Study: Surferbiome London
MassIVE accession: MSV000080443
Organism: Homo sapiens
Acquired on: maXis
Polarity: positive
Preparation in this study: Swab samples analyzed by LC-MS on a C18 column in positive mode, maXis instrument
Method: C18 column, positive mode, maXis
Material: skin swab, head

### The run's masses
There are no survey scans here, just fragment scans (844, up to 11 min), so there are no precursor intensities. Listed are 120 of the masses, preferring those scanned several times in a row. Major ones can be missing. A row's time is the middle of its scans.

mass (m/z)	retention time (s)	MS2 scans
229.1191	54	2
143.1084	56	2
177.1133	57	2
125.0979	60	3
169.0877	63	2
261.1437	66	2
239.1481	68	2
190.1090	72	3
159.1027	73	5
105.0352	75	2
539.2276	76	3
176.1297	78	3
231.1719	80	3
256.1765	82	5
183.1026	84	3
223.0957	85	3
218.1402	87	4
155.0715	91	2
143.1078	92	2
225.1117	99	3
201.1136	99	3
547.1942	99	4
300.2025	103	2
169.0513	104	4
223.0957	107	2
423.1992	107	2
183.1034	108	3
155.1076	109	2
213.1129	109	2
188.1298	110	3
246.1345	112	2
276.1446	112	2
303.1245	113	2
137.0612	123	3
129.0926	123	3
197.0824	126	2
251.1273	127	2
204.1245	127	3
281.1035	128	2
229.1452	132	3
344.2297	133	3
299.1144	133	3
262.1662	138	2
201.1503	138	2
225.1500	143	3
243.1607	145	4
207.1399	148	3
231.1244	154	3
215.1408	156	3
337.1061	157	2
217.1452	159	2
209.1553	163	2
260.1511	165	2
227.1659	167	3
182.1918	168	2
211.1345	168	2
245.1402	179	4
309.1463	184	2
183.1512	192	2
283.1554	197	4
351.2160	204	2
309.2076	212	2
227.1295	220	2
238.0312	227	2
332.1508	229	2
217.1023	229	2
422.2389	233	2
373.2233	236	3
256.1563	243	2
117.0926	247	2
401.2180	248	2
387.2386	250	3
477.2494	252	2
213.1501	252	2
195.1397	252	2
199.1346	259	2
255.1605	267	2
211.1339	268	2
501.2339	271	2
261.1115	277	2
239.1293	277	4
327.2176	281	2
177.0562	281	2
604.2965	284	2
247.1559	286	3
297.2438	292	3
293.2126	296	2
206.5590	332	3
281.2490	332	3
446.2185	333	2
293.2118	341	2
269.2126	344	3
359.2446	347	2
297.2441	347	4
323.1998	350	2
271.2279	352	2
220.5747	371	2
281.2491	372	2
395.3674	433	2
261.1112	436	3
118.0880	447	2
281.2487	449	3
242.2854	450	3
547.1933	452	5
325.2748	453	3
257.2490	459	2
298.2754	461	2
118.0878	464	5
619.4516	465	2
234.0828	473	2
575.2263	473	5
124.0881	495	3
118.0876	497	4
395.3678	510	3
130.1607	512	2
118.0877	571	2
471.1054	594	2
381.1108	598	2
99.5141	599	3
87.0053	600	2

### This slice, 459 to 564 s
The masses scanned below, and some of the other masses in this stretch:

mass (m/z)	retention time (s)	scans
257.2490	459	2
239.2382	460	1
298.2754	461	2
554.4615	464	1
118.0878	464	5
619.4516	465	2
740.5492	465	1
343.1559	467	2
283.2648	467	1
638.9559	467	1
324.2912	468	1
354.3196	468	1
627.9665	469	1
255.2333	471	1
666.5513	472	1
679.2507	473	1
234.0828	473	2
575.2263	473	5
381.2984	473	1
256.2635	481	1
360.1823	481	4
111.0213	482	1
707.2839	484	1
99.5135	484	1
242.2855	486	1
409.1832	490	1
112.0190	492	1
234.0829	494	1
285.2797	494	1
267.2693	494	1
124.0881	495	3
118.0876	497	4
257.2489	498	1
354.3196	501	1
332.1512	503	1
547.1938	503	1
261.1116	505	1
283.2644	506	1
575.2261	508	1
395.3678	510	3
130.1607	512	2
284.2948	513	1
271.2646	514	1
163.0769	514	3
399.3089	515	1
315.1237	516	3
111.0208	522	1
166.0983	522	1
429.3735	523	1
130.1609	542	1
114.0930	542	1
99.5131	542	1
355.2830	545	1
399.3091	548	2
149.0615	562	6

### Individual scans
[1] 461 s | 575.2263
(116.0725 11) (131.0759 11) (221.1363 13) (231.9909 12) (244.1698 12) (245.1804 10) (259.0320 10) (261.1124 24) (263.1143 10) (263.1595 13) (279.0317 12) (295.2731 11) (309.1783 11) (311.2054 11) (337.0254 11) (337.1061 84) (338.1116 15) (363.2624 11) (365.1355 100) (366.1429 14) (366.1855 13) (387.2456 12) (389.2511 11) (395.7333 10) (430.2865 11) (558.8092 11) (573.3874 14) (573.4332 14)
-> C31H36NaO9+; most likely C31H36O9 as [M+Na]+. No structure assigned. This scan alone may not settle the call.
Peak formulas, by exact mass:
337.1061 C20H17O5+
263.1595 C14H24NaO3+
261.1124 C15H17O4+

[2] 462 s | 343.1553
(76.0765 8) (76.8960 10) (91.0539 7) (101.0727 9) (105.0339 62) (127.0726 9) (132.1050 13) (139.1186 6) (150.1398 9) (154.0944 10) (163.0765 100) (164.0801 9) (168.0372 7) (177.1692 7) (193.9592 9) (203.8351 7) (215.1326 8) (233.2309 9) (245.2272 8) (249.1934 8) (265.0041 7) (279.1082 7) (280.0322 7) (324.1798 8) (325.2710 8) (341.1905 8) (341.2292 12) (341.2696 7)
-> Composition C20H23O5+; not identified further.

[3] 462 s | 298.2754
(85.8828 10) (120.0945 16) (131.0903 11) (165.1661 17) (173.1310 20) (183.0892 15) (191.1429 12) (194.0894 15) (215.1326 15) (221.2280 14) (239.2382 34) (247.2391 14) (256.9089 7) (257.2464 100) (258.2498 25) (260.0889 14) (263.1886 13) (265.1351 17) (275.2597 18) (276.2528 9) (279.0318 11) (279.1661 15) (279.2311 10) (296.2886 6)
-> Best ion formula, uncertain: C18H36NO2+. Much of the strong signal is not assigned to this ion.

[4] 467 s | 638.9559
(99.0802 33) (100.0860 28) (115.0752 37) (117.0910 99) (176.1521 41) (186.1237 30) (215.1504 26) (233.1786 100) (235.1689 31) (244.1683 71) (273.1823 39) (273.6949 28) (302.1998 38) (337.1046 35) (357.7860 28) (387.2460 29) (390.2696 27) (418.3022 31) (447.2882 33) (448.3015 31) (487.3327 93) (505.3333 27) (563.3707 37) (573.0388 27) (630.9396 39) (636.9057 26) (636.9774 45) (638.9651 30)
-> By mass alone: 117.0910 C6H13O2+, 115.0752 C6H11O2+, 100.0860 C4H10N3+, 99.0802 C6H11O+. No formula scored well. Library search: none.

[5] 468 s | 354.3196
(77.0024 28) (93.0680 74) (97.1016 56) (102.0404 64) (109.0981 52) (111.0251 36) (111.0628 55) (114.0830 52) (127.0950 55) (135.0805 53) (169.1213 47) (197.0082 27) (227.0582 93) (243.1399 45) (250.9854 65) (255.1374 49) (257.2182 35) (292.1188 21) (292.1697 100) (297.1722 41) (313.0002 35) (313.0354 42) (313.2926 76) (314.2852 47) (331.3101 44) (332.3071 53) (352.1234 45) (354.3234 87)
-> By mass alone: 135.0805 C9H11O+, 97.1016 C7H13+. No formula scored well. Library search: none.

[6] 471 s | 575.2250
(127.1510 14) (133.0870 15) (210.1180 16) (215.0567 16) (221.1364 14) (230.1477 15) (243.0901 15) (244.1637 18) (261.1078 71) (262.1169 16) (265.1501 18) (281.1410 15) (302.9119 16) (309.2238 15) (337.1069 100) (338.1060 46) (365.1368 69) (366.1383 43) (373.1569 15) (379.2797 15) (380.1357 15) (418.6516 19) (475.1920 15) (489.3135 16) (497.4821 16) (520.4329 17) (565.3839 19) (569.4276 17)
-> Best ion formula, uncertain: C31H36NaO9+. This scan alone may not settle the call.

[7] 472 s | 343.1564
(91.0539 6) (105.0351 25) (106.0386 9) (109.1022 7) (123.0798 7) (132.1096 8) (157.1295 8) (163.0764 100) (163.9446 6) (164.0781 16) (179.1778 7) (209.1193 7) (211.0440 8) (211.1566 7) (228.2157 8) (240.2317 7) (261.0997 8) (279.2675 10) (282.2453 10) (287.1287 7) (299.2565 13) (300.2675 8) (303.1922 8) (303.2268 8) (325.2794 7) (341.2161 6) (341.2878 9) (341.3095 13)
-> Composition C20H23O5+; not identified further. This scan alone may not settle the call.

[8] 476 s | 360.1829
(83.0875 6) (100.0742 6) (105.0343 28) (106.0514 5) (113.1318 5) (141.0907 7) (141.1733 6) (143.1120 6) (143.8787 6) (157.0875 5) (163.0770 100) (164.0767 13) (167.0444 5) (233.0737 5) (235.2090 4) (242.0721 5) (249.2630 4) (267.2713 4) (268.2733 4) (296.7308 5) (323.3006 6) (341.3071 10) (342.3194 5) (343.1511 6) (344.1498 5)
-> Composition C20H26NO5+; not identified further. This scan alone may not settle the call.

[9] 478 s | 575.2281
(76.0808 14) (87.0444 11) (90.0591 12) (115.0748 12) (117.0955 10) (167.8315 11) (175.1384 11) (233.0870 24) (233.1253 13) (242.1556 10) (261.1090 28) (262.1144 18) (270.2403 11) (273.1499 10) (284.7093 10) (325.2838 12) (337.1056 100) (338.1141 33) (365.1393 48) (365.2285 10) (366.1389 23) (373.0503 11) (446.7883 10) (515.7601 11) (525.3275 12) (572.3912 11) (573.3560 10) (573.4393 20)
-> Best ion formula, uncertain: C31H36NaO9+. This scan alone may not settle the call.

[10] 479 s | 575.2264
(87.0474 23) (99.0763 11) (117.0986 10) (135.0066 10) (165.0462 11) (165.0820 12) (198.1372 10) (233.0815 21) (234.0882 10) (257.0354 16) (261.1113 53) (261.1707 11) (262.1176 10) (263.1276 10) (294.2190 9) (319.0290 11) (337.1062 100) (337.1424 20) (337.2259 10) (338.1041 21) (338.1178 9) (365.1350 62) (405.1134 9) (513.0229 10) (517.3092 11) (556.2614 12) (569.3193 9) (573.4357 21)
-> Best ion formula, uncertain: C31H36NaO9+. This scan alone may not settle the call.
Peak formulas, by exact mass:
405.1134 C18H22NaO9+
337.1424 C21H21O4+
337.1062 C20H17O5+
263.1276 C15H19O4+
261.1113 C15H17O4+
234.0882 C13H14O4+•

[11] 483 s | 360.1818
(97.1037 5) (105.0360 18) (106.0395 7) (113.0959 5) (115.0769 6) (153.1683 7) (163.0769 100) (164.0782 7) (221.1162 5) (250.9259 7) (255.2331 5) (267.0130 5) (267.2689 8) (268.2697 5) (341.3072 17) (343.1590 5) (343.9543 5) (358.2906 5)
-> Composition C20H26NO5+; not identified further.

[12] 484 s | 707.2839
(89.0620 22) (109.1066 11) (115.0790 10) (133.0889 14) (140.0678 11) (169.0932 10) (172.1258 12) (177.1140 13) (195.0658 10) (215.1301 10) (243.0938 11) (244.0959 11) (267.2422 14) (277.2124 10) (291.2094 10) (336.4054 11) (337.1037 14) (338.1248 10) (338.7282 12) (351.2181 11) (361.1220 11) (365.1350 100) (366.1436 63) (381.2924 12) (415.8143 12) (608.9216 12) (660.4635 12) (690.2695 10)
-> Composition C40H44NaO10+; not identified further. This ion alone may not settle the call.

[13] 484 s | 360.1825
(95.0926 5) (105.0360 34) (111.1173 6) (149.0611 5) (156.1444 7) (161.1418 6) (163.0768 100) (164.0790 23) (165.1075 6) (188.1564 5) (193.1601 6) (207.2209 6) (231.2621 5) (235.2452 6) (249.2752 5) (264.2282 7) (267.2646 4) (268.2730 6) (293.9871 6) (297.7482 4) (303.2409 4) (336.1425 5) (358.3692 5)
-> Composition C20H26NO5+; not identified further. This scan alone may not settle the call.

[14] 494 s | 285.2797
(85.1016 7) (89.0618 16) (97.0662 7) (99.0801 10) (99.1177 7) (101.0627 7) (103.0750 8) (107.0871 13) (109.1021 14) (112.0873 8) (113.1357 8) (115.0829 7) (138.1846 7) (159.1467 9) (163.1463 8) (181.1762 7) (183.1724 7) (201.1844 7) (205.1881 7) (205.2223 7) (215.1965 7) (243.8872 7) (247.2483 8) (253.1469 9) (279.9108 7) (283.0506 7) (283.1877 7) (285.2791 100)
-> Best ion formula, uncertain: C18H37O2+.

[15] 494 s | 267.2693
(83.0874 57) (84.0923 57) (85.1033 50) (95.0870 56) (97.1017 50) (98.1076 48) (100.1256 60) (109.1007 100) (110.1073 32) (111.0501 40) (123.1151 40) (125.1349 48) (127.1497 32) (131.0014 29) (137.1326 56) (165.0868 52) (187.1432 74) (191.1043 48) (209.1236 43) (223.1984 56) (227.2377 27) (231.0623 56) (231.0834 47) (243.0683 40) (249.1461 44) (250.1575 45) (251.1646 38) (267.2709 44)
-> Best ion formula, uncertain: C18H35O+.

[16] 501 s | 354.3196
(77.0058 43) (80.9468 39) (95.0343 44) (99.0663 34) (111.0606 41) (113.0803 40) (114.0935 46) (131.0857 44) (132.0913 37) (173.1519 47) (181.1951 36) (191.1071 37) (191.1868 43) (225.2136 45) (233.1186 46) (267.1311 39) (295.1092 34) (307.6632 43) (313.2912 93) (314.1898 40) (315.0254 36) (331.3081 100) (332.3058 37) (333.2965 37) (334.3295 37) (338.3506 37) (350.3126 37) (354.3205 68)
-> By mass alone: 131.0857 C10H11+, 95.0343 C3H3N4+. No formula scored well. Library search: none.

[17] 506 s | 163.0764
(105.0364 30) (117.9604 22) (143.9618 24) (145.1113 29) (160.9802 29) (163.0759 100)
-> Best ion formula, uncertain: C10H11O2+. This scan alone may not settle the call.

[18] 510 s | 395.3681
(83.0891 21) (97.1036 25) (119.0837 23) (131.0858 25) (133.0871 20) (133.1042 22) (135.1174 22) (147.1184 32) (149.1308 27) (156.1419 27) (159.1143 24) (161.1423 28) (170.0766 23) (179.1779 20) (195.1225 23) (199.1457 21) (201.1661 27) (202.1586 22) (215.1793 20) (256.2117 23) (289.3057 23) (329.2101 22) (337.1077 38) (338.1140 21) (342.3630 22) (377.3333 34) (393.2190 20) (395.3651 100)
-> Best ion formula, uncertain: C29H47+. This scan alone may not settle the call. Much of the strong signal is not assigned to this ion.

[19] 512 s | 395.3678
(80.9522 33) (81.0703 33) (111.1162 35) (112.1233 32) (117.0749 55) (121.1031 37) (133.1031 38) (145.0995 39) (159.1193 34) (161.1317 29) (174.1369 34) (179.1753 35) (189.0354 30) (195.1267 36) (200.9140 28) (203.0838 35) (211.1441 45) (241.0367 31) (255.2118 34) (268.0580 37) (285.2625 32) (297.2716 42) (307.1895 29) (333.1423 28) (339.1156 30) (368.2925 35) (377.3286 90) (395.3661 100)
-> Best ion formula, uncertain: C29H47+. This scan alone may not settle the call. Much of the strong signal is not assigned to this ion.

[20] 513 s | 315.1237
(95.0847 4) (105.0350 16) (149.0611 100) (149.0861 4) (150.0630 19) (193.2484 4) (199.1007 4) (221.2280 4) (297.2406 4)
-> Best ion formula, uncertain: C18H19O5+. This scan alone may not settle the call.

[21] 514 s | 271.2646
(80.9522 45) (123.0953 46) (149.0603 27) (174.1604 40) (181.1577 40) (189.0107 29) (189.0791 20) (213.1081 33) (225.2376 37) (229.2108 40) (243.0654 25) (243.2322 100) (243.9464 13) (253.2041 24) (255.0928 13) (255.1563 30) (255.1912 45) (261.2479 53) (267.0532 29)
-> Precursor loses C2H4 to 243.2322. No formula scored well. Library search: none.

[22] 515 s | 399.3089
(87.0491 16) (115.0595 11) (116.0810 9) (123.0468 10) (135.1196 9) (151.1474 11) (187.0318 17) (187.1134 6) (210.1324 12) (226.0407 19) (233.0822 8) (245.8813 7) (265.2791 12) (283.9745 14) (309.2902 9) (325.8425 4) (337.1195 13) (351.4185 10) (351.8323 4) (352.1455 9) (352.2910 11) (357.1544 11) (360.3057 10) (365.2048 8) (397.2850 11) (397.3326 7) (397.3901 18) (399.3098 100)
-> By mass alone: 151.1474 C11H19+, 116.0810 C4H10N3O+. No formula scored well. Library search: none.

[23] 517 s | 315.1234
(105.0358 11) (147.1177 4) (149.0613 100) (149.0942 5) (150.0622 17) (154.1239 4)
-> Best ion formula, uncertain: C18H19O5+. This scan alone may not settle the call. Much of the strong signal is not assigned to this ion.

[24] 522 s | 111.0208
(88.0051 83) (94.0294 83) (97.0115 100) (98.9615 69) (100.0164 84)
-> Best ion formula, uncertain: C2H8O3P+. Much of the strong signal is not assigned to this ion.

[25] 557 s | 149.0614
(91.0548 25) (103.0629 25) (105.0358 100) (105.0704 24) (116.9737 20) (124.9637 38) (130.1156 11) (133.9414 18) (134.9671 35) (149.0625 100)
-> Precursor loses CO2 to 105.0704. By mass alone: 105.0704 C8H9+, 91.0548 C7H7+. No formula scored well. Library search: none.

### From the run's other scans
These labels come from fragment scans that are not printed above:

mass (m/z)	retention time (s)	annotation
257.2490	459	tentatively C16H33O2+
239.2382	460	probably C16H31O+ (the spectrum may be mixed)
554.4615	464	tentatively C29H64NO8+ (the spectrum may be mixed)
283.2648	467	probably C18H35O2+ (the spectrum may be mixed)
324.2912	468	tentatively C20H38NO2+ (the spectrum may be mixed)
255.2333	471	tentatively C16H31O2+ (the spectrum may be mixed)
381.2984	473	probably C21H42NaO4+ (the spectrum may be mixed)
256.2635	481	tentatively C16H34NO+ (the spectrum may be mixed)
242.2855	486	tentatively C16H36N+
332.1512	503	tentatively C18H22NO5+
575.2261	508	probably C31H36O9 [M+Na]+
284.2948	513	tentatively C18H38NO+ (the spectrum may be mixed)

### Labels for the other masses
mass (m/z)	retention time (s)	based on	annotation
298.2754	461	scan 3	tentatively C18H36NO2+ (the spectrum may be mixed)
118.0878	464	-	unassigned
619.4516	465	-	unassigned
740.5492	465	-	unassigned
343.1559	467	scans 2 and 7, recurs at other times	probably C20H23O5+ (perhaps background, or a peak's tail)
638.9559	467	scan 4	unassigned
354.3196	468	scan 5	unassigned
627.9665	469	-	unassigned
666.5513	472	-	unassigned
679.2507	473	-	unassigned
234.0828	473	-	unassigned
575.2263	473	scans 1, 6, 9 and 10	probably C31H36O9 [M+Na]+
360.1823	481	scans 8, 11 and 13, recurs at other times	probably C20H26NO5+ (perhaps background, or a peak's tail)
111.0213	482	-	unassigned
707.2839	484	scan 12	probably C40H44NaO10+
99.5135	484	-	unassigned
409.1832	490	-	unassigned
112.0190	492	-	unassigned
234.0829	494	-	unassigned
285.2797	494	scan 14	tentatively C18H37O2+
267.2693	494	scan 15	tentatively C18H35O+
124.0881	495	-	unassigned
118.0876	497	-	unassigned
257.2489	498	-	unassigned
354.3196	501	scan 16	unassigned
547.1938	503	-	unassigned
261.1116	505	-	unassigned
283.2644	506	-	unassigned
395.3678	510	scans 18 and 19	tentatively C29H47+ (the spectrum may be mixed)
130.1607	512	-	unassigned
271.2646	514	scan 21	unassigned
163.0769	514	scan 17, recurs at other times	tentatively C10H11O2+ (perhaps background, or a peak's tail)
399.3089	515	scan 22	unassigned
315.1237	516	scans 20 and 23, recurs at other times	tentatively C18H19O5+ (perhaps background, or a peak's tail)
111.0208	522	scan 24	tentatively C2H8O3P+ (the spectrum may be mixed)
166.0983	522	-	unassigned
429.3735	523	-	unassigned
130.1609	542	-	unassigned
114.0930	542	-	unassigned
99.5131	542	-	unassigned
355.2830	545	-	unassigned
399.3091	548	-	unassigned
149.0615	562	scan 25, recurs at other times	unassigned (perhaps background, or a peak's tail)